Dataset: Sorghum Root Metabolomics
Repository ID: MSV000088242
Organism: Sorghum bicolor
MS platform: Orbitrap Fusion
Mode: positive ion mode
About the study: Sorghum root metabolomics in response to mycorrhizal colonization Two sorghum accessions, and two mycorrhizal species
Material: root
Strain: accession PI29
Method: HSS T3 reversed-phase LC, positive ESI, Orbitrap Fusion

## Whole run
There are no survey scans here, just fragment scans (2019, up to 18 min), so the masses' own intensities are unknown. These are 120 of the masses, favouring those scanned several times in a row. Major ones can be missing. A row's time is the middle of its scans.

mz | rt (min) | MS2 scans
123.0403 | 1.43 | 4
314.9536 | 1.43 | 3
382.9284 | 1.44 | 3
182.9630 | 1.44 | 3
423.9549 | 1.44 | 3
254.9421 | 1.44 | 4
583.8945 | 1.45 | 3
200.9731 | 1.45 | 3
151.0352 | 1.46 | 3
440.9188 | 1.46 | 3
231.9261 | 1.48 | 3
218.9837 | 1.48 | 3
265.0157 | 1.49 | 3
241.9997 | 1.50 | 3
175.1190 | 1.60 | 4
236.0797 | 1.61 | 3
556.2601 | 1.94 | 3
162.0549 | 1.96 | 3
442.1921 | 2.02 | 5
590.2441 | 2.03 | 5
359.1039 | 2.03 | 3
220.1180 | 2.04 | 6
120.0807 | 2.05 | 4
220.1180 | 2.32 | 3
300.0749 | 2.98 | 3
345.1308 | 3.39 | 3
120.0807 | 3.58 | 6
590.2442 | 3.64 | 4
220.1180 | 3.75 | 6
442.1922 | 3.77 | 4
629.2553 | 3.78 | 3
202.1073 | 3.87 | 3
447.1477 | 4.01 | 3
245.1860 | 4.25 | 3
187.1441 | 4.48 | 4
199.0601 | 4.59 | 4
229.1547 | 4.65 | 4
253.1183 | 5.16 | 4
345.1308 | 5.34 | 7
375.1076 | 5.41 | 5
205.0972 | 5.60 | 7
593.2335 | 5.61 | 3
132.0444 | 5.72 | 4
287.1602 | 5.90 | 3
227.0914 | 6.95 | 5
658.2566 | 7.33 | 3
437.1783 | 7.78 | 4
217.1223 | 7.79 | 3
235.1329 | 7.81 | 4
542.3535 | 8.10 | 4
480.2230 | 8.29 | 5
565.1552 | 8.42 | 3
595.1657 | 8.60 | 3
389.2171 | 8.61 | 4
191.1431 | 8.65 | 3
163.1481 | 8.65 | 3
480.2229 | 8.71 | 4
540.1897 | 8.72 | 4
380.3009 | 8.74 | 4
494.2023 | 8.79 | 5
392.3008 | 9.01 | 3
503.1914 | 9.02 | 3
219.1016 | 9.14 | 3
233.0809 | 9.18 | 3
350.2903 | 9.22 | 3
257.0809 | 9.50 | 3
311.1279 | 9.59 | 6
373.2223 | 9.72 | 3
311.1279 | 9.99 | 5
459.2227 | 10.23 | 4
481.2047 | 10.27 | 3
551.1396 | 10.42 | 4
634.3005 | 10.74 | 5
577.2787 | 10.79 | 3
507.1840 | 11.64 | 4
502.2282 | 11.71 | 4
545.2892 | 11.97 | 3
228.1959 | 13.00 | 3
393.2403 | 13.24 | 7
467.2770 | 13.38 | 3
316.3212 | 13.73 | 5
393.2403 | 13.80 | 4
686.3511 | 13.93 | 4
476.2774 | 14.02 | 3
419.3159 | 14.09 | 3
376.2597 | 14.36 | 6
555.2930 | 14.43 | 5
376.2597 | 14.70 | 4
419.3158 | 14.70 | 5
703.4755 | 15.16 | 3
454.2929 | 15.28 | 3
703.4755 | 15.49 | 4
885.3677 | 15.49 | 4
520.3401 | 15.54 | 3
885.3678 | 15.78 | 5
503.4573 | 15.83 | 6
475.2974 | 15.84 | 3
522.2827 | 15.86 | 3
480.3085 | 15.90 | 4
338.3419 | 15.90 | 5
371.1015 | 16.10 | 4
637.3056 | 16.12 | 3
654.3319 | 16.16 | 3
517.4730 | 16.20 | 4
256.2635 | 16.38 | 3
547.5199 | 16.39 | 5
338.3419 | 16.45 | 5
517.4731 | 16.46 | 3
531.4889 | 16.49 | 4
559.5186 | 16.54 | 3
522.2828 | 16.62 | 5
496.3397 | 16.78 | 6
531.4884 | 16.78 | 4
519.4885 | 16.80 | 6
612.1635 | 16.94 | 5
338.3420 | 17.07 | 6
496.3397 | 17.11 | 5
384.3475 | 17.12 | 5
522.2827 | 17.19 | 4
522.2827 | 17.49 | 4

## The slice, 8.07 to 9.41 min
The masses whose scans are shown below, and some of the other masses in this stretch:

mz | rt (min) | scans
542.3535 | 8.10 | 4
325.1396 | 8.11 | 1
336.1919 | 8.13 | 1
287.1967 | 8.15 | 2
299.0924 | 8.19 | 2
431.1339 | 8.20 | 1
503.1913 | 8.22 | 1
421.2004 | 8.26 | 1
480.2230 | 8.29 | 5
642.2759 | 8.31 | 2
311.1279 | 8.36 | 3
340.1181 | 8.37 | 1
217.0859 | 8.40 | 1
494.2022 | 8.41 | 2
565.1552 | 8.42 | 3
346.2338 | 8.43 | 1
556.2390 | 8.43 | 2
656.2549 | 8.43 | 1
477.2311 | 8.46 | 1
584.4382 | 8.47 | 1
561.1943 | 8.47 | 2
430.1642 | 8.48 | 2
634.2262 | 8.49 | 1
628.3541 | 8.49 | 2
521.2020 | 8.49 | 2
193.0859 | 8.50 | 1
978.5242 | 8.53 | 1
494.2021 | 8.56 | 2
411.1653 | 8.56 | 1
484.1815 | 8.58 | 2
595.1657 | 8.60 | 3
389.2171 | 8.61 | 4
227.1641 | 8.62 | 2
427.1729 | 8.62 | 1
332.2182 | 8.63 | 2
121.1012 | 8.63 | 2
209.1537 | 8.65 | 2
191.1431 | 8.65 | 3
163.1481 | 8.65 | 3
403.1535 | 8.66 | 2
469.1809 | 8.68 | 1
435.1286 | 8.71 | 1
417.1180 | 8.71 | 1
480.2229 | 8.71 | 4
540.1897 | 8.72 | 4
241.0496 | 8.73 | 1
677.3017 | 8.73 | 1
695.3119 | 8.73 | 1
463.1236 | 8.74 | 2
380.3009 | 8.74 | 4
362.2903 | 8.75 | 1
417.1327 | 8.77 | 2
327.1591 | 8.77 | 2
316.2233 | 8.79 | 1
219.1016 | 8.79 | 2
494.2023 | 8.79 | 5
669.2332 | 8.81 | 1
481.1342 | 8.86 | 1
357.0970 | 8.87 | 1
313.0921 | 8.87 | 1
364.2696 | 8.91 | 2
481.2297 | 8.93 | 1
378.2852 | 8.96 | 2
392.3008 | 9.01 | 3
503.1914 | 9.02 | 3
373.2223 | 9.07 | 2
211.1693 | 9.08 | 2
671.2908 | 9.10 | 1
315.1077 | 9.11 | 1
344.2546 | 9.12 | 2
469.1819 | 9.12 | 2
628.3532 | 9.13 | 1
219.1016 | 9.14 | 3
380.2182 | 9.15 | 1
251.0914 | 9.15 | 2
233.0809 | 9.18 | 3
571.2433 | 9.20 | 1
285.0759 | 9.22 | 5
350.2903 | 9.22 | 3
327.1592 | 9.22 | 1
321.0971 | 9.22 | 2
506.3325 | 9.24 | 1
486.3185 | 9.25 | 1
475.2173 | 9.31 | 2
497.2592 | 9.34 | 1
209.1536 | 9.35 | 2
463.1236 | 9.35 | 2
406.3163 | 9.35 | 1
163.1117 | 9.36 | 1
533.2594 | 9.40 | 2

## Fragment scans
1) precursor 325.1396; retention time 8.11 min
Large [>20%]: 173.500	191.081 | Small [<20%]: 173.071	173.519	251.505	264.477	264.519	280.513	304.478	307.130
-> C15H21N2O6+; most likely C15H20N2O6 as [M+H]+. No structure assigned. (p = 0.72). Class: Diazanaphthalenes.
Peak assignments: 173.071 C10H9N2O+ (C5H12O5 lost) | 191.081 C10H11N2O2+ (C5H10O4 lost)

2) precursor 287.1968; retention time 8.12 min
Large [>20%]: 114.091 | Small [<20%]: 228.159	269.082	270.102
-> C14H27N2O4+; most likely C14H26N2O4 as [M+H]+. No structure assigned. A better scan would help confirm this. (p = 0.91).
Possible structures for C14H26N2O4 [M+H]+ (probability): 0.37 6-(6-acetamidohexanoylamino)hexanoic acid, CC(=O)NCCCCCC(=O)NCCCCCC(=O)O | 0.07 2-(6-acetamidohexanoylamino)-4-methylpentanoic acid, CC(=O)NCCCCCC(=O)NC(CC(C)C)C(=O)O | 0.04 CC(=O)NCCCCNC(=O)CCCCCCC(=O)O (in silico) | 0.52 none of these
Peak assignments: 114.091 C6H12NO+ (C8H15NO3 lost) | 228.159 C12H22NO3+ (C2H5NO lost)

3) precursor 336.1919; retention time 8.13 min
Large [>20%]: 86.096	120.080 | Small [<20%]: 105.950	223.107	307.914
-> C17H26N3O4+; most likely C17H25N3O4 as [M+H]+. No structure assigned. (p = 0.85).
Possible structures for C17H25N3O4 [M+H]+ (probability): 0.24 Leu-Gly-Phe, CC(C)CC(N)C(=O)NCC(=O)NC(Cc1ccccc1)C(=O)O | 0.09 Gly-Leu-Phe, CC(C)CC(NC(=O)CN)C(=O)NC(Cc1ccccc1)C(=O)O | 0.07 Leu-Phe-Gly, CC(C)CC(N)C(=O)NC(Cc1ccccc1)C(=O)NCC(=O)O | 0.07 Phe-Gly-Leu, CC(C)CC(NC(=O)CNC(=O)C(N)Cc1ccccc1)C(=O)O | 0.06 Phe-Leu-Gly, CC(C)CC(NC(=O)C(N)Cc1ccccc1)C(=O)NCC(=O)O | 0.47 none of these
Peak assignments: 86.096 C5H12N+ | 120.080 C8H10N+ | 223.107 C11H15N2O3+ (C6H11NO lost)

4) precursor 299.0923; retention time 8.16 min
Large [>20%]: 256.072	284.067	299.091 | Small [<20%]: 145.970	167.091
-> Best ion formula, uncertain: C17H15O5+. (p = 0.51).
Possible structures for C17H14O5 [M+H]+ (probability): 0.11 Apigenin dimethyl ether, COc1ccc(-c2cc(=O)c3c(O)cc(OC)cc3o2)cc1 | 0.89 none of these
Peak assignments: 256.072 C15H12O4+• | 284.067 C16H12O5+• | 299.091 C17H15O5+ (precursor)

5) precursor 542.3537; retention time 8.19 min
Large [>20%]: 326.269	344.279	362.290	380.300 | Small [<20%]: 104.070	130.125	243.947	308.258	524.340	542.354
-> C25H52NO11+; most likely C25H51NO11 as [M+H]+. No structure assigned.

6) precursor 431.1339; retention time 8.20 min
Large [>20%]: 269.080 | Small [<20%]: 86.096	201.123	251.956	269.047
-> Best ion formula, uncertain: C22H23O9+. A better scan would help confirm this. (p = 0.75).
Peak assignments: 269.080 C16H13O4+ (C6H10O5 lost)

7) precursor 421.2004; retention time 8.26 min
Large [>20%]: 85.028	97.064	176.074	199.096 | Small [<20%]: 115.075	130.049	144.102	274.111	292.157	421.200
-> C18H33N2O7S+; most likely C18H32N2O7S as [M+H]+. No structure assigned. (p = 0.88). Class: Carboxylic acids and derivatives.
Possible structures for C18H32N2O7S [M+H]+ (probability): 0.18 CCCC(CC(=O)OC(CC(=O)[O-])C[N+](C)(C)C)SCC(NC(C)=O)C(=O)O (in silico) | 0.82 none of these
Peak assignments: 85.028 C4H5O2+ | 97.064 C6H9O+ | 115.075 C6H11O2+ | 130.049 C5H8NO3+ | 144.102 C7H14NO2+ | 176.074 C7H14NO2S+ | 199.096 C10H15O4+ | 292.157 C13H26NO4S+ (C5H7NO3 lost) | 421.200 C18H33N2O7S+ (precursor)

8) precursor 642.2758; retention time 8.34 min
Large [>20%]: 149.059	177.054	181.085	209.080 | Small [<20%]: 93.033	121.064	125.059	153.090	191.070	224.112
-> C30H44NO14+; most likely C30H40O14 as [M+NH4]+. No structure assigned. (p = 0.90).
Peak assignments: 93.033 C6H5O+ | 121.064 C8H9O+ | 125.059 C7H9O2+ | 149.059 C9H9O2+ | 153.090 C9H13O2+ | 177.054 C10H9O3+ | 181.085 C10H13O3+ | 209.080 C11H13O4+ | 224.112 C8H18NO6+

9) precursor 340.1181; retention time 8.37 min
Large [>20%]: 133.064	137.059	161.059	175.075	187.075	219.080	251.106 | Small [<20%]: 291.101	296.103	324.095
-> The ion is C19H18NO5+. A better scan would help confirm this. (p = 0.98).
Peak assignments: 133.064 C9H9O+ | 137.059 C8H9O2+ | 161.059 C10H9O2+ (C9H9NO3 lost) | 175.075 C11H11O2+ (C8H7NO3 lost) | 187.075 C12H11O2+ (C7H7NO3 lost) | 219.080 C16H11O+ (C3H7NO4 lost) | 251.106 C17H15O2+ (C2H3NO3 lost) | 296.103 C18H16O4+•

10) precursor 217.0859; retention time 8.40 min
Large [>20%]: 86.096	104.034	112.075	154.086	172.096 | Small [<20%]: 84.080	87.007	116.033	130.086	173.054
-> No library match. Formula: undetermined. By mass alone: 154.086 C8H12NO2+, 112.075 C6H10NO+, 87.007 C3H3O3+, 86.096 C5H12N+, 84.080 C5H10N+.

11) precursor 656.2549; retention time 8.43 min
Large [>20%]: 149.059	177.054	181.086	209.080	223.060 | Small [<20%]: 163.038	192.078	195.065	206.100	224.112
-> Best ion formula, uncertain: C30H42NO15+. (p = 0.82).
Peak assignments: 149.059 C9H9O2+ | 163.038 C9H7O3+ | 177.054 C10H9O3+ | 181.086 C10H13O3+ | 195.065 C10H11O4+ | 209.080 C11H13O4+ | 223.060 C11H11O5+ | 224.112 C8H18NO6+

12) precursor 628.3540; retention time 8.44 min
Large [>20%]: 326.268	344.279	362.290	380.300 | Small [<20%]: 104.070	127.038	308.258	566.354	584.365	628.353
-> Best ion formula, uncertain: C28H54NO14+. (p = 0.70).
Peak assignments: 104.070 C4H10NO2+ | 127.038 C6H7O3+ | 308.258 C19H34NO2+ | 326.268 C19H36NO3+ | 344.279 C19H38NO4+ | 362.290 C19H40NO5+ | 380.300 C19H42NO6+ | 628.353 C28H54NO14+ (precursor)

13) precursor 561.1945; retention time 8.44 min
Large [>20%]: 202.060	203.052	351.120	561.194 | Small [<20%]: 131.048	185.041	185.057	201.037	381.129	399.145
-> C26H34NaO12+; most likely C26H34O12 as [M+Na]+. No structure assigned. (p = 0.97).
Possible structures for C26H34O12 [M+Na]+ (probability): 0.09 COc1ccc(C(OC2OC(CO)C(O)C(O)C2O)C(CO)Oc2ccc(C=CCO)cc2OC)cc1O | 0.08 COc1cc(C(OC2OC(CO)C(O)C(O)C2O)C(CO)Oc2ccc(C=CCO)cc2OC)ccc1O | 0.83 none of these
Peak assignments: 131.048 C9H7O+ | 185.041 C6H10NaO5+ | 185.057 C10H10NaO2+ | 201.037 C6H10NaO6+ | 202.060 C10H11NaO3+• | 203.052 C6H12NaO6+ | 381.129 C20H22NaO6+ (C6H12O6 lost) | 561.194 C26H34NaO12+ (precursor)

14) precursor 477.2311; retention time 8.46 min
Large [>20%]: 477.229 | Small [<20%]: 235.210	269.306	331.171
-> Best ion formula, uncertain: C20H38NaO11+. (p = 0.68).
Peak assignments: 331.171 C14H28NaO7+ (C6H10O4 lost) | 477.229 C20H38NaO11+ (precursor)

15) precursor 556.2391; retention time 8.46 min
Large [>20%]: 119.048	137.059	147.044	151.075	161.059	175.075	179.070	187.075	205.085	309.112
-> Elutes with scan 13, and the two masses fit one molecule, C26H34O12, as [M+Na]+ there and [M+NH4]+ here. Tentatively COc1cc(C(OC2OC(CO)C(O)C(O)C2O)C(CO)Oc2ccc(C=CCO)cc2OC)ccc1O or a related isomer (C26H34O12, [M+NH4]+). (p = 0.52).
Peak assignments: 119.048 C8H7O+ | 137.059 C8H9O2+ | 147.044 C9H7O2+ | 151.075 C9H11O2+ | 161.059 C10H9O2+ | 175.075 C11H11O2+ | 179.070 C10H11O3+ | 187.075 C12H11O2+ | 205.085 C12H13O3+

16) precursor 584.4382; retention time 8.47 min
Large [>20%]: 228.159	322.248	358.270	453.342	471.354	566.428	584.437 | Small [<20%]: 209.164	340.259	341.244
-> [M+H]+ of C30H57N5O6, probably NCCCCCC(=O)NCCCCCC(=O)NCCCCCC(=O)NCCCCCC(=O)NCCCCCC(=O)O. (p = 0.73).
Possible structures for C30H57N5O6 [M+H]+ (probability): 0.73 NCCCCCC(=O)NCCCCCC(=O)NCCCCCC(=O)NCCCCCC(=O)NCCCCCC(=O)O | 0.27 none of these
Peak assignments: 209.164 C12H21N2O+ | 228.159 C12H22NO3+ | 322.248 C18H32N3O2+ | 340.259 C18H34N3O3+ | 453.342 C24H45N4O4+ (C6H13NO2 lost) | 584.437 C30H58N5O6+ (precursor)

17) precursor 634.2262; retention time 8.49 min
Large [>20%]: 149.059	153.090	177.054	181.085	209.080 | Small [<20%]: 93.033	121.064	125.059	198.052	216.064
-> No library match. Formula: undetermined. By mass alone: 153.090 C9H13O2+, 121.064 C8H9O+, 93.033 C6H5O+.

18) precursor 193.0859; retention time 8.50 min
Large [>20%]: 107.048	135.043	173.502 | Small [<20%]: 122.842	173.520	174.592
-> C11H13O3+; most likely C11H12O3 as [M+H]+. No structure assigned. (p = 0.94).
Possible structures for C11H12O3 [M+H]+ (probability): 0.33 Piperonyl acetone, CC(=O)CCc1ccc2c(c1)OCO2 | 0.06 Helional, CC(C=O)Cc1ccc2c(c1)OCO2 | 0.61 none of these
Peak assignments: 107.048 C7H7O+ (C4H6O2 lost) | 135.043 C8H7O2+ (C3H6O lost)

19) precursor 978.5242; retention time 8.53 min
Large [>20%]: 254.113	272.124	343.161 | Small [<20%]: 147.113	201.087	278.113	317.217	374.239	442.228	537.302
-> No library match. Formula: undetermined. By mass alone: 147.113 C6H15N2O2+.

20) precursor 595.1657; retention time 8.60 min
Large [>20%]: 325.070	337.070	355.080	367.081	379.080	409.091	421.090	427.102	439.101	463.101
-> The ion is C27H31O15+.

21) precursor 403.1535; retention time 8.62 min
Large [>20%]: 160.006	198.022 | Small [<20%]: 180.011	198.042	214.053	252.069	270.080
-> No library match. Formula candidates: C17H27N2O7S+ 0.48.

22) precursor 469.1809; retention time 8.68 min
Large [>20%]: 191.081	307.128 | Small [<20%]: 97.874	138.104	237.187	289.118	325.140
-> Best ion formula, uncertain: C21H29N2O10+. (p = 0.85).
Peak assignments: 191.081 C10H11N2O2+ | 307.128 C15H19N2O5+ (C6H10O5 lost)

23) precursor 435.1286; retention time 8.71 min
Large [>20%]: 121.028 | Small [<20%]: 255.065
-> Best ion formula, uncertain: C21H23O10+. (p = 0.90).
Peak assignments: 121.028 C7H5O2+ | 255.065 C15H11O4+ (C6H12O6 lost)

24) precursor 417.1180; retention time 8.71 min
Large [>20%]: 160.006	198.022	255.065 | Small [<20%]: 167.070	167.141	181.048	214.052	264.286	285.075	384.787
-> Tentatively Daidzin, O=c1c(-c2ccc(O)cc2)coc2cc(OC3OC(CO)C(O)C(O)C3O)ccc12 or a related isomer (C21H20O9, [M+H]+). (p = 0.57).
Possible structures for C21H20O9 [M+H]+ (probability): 0.26 Daidzin, O=c1c(-c2ccc(O)cc2)coc2cc(OC3OC(CO)C(O)C(O)C3O)ccc12 | 0.74 none of these
Peak assignments: 167.070 C9H11O3+ | 181.048 C9H9O4+ | 255.065 C15H11O4+ (C6H10O5 lost) | 285.075 C16H13O5+ (C5H8O4 lost)

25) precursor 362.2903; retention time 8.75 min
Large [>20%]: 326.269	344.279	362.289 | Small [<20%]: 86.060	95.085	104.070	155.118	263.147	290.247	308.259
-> C19H40NO5+; most likely C19H39NO5 as [M+H]+. No structure assigned.

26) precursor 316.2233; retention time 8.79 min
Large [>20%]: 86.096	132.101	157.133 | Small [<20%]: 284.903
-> Tentatively Ala-Ile-Leu, CCC(C)C(NC(=O)C(C)N)C(=O)NC(CC(C)C)C(=O)O or a related isomer (C15H29N3O4, [M+H]+). (p = 0.51).
Peak assignments: 86.096 C5H12N+ | 132.101 C6H14NO2+ (C9H16N2O2 lost) | 157.133 C8H17N2O+ (C7H13NO3 lost)

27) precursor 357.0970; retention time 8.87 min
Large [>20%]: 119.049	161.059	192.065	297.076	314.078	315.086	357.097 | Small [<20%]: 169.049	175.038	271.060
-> C19H17O7+; most likely C19H16O7 as [M+H]+. No structure assigned. (p = 0.73).
Peak assignments: 119.049 C8H7O+ | 161.059 C10H9O2+ (C9H8O5 lost) | 169.049 C8H9O4+ (C11H8O3 lost) | 175.038 C10H7O3+ (C9H10O4 lost) | 271.060 C15H11O5+ (C4H6O2 lost) | 314.078 C17H14O6+• | 357.097 C19H17O7+ (precursor)

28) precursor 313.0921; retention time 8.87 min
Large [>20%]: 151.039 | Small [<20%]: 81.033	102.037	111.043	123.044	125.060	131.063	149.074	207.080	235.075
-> Best ion formula, uncertain: C14H17O8+. (p = 0.76).
Peak assignments: 81.033 C5H5O+ | 111.043 C6H7O2+ | 123.044 C7H7O2+ (C7H10O6 lost) | 151.039 C8H7O3+ (C6H10O5 lost)

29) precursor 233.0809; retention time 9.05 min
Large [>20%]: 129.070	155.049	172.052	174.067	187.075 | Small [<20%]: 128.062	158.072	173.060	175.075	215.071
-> C13H13O4+; most likely C13H12O4 as [M+H]+. No structure assigned. (p = 0.75).
Peak assignments: 128.062 C10H8+• | 129.070 C10H9+ (C3H4O4 lost) | 155.049 C11H7O+ (C2H6O3 lost) | 158.072 C11H10O+• | 172.052 C11H8O2+• | 173.060 C11H9O2+ (C2H4O2 lost) | 174.067 C11H10O2+• | 175.075 C11H11O2+ (C2H2O2 lost) | 187.075 C12H11O2+ (CH2O2 lost)

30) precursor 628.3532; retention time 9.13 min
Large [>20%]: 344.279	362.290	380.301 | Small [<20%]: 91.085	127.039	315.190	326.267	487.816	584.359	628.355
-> Best ion formula, uncertain: C28H54NO14+.

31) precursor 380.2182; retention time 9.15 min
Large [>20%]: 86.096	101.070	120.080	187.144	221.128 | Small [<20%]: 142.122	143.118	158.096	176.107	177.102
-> C19H30N3O5+; most likely C19H29N3O5 as [M+H]+. No structure assigned. (p = 0.97). Class: Polypeptides.
Possible structures for C19H29N3O5 [M+H]+ (probability): 0.16 Thr-Phe-Ile, CCC(C)C(NC(=O)C(Cc1ccccc1)NC(=O)C(N)C(C)O)C(=O)O | 0.05 Thr-Phe-Leu, CC(C)CC(NC(=O)C(Cc1ccccc1)NC(=O)C(N)C(C)O)C(=O)O | 0.79 none of these
Peak assignments: 86.096 C5H12N+ | 101.070 C4H9N2O+ | 120.080 C8H10N+ | 142.122 C8H16NO+ | 143.118 C7H15N2O+ | 158.096 C11H12N+ | 176.107 C11H14NO+ | 177.102 C10H13N2O+ | 187.144 C9H19N2O2+ (C10H11NO3 lost) | 221.128 C12H17N2O2+ (C7H13NO3 lost)

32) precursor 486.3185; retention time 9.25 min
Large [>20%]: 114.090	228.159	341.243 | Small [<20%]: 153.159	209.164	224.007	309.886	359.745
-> Tentatively O=C(O)CCCCCNC(=O)CCCCCNC(=O)CCCCCNC(=O)CCCCC(=O)O (C24H43N3O7, [M+H]+). (p = 0.69).
Possible structures for C24H43N3O7 [M+H]+ (probability): 0.69 O=C(O)CCCCCNC(=O)CCCCCNC(=O)CCCCCNC(=O)CCCCC(=O)O | 0.31 none of these
Peak assignments: 114.090 C6H12NO+ | 209.164 C12H21N2O+ | 228.159 C12H22NO3+

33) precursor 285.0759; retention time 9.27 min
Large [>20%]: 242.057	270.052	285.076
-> C16H13O5+; most likely C16H12O5 as [M+H]+. No structure assigned.

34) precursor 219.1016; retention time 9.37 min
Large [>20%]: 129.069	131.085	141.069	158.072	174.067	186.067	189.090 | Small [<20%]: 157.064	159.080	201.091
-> The ion is C13H15O3+. (p = 1.00).
Peak assignments: 129.069 C10H9+ (C3H6O3 lost) | 131.085 C10H11+ (C3H4O3 lost) | 141.069 C11H9+ (C2H6O3 lost) | 157.064 C11H9O+ (C2H6O2 lost) | 158.072 C11H10O+• | 159.080 C11H11O+ (C2H4O2 lost) | 174.067 C11H10O2+• | 186.067 C12H10O2+• | 189.090 C12H13O2+ (CH2O lost) | 201.091 C13H13O2+ (H2O lost)

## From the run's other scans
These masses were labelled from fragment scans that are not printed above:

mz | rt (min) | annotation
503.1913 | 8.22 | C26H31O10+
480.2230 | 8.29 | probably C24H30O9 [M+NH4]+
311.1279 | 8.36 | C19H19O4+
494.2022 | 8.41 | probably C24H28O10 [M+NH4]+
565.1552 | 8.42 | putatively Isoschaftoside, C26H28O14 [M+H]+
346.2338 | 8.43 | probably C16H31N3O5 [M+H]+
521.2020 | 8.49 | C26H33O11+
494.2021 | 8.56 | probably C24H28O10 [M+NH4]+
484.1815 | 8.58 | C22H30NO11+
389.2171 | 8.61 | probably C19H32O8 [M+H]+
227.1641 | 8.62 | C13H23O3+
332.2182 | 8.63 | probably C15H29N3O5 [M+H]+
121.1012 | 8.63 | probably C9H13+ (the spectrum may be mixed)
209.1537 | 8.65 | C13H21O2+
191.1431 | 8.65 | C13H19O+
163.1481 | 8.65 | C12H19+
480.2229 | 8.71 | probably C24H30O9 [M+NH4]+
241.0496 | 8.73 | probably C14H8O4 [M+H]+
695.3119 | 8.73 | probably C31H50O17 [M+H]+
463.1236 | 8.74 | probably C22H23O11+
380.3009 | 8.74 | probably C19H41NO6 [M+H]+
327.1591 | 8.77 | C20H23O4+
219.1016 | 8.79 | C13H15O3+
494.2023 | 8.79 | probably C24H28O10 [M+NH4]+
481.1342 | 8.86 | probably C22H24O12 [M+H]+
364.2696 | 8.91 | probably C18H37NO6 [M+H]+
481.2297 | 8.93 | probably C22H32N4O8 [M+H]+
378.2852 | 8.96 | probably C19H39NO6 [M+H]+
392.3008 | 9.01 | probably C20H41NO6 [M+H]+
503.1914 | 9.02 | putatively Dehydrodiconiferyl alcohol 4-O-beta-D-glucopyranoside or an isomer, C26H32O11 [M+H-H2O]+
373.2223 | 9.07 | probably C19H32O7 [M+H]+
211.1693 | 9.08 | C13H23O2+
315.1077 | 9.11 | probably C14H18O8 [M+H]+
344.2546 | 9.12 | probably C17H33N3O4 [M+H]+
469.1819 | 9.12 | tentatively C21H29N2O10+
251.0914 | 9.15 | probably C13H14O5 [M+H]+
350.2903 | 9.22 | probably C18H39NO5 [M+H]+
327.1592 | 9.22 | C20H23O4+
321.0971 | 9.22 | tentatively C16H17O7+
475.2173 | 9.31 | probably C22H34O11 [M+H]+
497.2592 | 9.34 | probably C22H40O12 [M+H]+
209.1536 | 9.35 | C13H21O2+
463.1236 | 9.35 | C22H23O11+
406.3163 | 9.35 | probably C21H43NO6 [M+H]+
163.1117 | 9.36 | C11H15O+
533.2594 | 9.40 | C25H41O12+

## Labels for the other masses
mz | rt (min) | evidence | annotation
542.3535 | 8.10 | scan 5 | probably C25H51NO11 [M+H]+
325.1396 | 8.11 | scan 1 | probably C15H20N2O6 [M+H]+
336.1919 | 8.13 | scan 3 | probably C17H25N3O4 [M+H]+
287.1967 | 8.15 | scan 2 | probably C14H26N2O4 [M+H]+
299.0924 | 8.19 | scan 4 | tentatively C17H15O5+
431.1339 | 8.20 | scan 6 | tentatively C22H23O9+
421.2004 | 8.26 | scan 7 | probably C18H32N2O7S [M+H]+
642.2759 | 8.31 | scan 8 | probably C30H40O14 [M+NH4]+
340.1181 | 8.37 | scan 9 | probably C19H18NO5+
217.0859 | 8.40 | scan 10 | unknown
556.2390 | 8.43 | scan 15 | tentatively COc1cc(C(OC2OC(CO)C(O)C(O)C2O)C(CO)Oc2ccc(C=CCO)cc2OC)ccc1O or an isomer, C26H34O12 [M+NH4]+
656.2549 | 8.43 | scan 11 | tentatively C30H42NO15+
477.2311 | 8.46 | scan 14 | tentatively C20H38NaO11+
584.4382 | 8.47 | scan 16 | likely NCCCCCC(=O)NCCCCCC(=O)NCCCCCC(=O)NCCCCCC(=O)NCCCCCC(=O)O, C30H57N5O6 [M+H]+, usually a lab contaminant
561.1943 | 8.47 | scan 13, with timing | probably [M+Na]+ of the molecule that gives 556.2390 (C26H34O12)
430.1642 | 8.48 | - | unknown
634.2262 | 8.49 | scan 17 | unknown
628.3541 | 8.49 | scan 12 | tentatively C28H54NO14+
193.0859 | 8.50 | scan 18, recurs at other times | probably C11H12O3 [M+H]+ (perhaps background, or a peak's tail)
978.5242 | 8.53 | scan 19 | unknown
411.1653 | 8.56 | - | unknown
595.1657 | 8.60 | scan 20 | probably C27H31O15+
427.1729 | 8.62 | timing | probably [M+K]+ of the molecule that gives 389.2171 (C19H32O8)
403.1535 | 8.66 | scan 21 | unknown
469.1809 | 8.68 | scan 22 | tentatively C21H29N2O10+
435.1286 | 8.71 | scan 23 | tentatively C21H23O10+
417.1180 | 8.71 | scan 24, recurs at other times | tentatively Daidzin or an isomer, C21H20O9 [M+H]+ (perhaps background, or a peak's tail)
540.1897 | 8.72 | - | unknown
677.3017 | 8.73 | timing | probably [M+H-H2O]+ of the molecule that gives 695.3119 (C31H50O17)
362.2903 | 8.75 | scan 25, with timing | probably [M+H-H2O]+ of the molecule that gives 380.3009 (C19H41NO6)
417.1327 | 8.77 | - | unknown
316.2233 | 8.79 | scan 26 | tentatively Ala-Ile-Leu or an isomer, C15H29N3O4 [M+H]+
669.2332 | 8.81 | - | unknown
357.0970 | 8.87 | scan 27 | probably C19H16O7 [M+H]+
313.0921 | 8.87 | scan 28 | tentatively C14H17O8+
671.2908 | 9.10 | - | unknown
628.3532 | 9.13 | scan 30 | tentatively C28H54NO14+
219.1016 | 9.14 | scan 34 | C13H15O3+
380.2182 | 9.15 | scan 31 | probably C19H29N3O5 [M+H]+
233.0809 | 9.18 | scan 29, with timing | probably [M+H-H2O]+ of the molecule that gives 251.0914 (C13H14O5)
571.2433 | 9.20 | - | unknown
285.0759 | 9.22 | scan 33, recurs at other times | probably C16H12O5 [M+H]+ (perhaps background, or a peak's tail)
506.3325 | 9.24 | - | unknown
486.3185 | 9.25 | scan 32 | tentatively O=C(O)CCCCCNC(=O)CCCCCNC(=O)CCCCCNC(=O)CCCCC(=O)O, C24H43N3O7 [M+H]+, usually a lab contaminant

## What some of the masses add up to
- At 8.43 min, 2 masses probably come from one molecule, tentatively COc1cc(C(OC2OC(CO)C(O)C(O)C2O)C(CO)Oc2ccc(C=CCO)cc2OC)ccc1O or an isomer (C26H34O12): 556.2390 [M+NH4]+ and 561.1943 [M+Na]+.
- At 8.61 min, 2 masses probably come from one molecule, C19H32O8: 389.2171 [M+H]+ and 427.1729 [M+K]+.
- At 8.73 min, 2 masses probably come from one molecule, C31H50O17: 695.3119 [M+H]+ and 677.3017 [M+H-H2O]+.
- At 8.74 min, 2 masses probably come from one molecule, C19H41NO6: 380.3009 [M+H]+ and 362.2903 [M+H-H2O]+.
- At 9.15 min, 2 masses probably come from one molecule, C13H14O5: 251.0914 [M+H]+ and 233.0809 [M+H-H2O]+.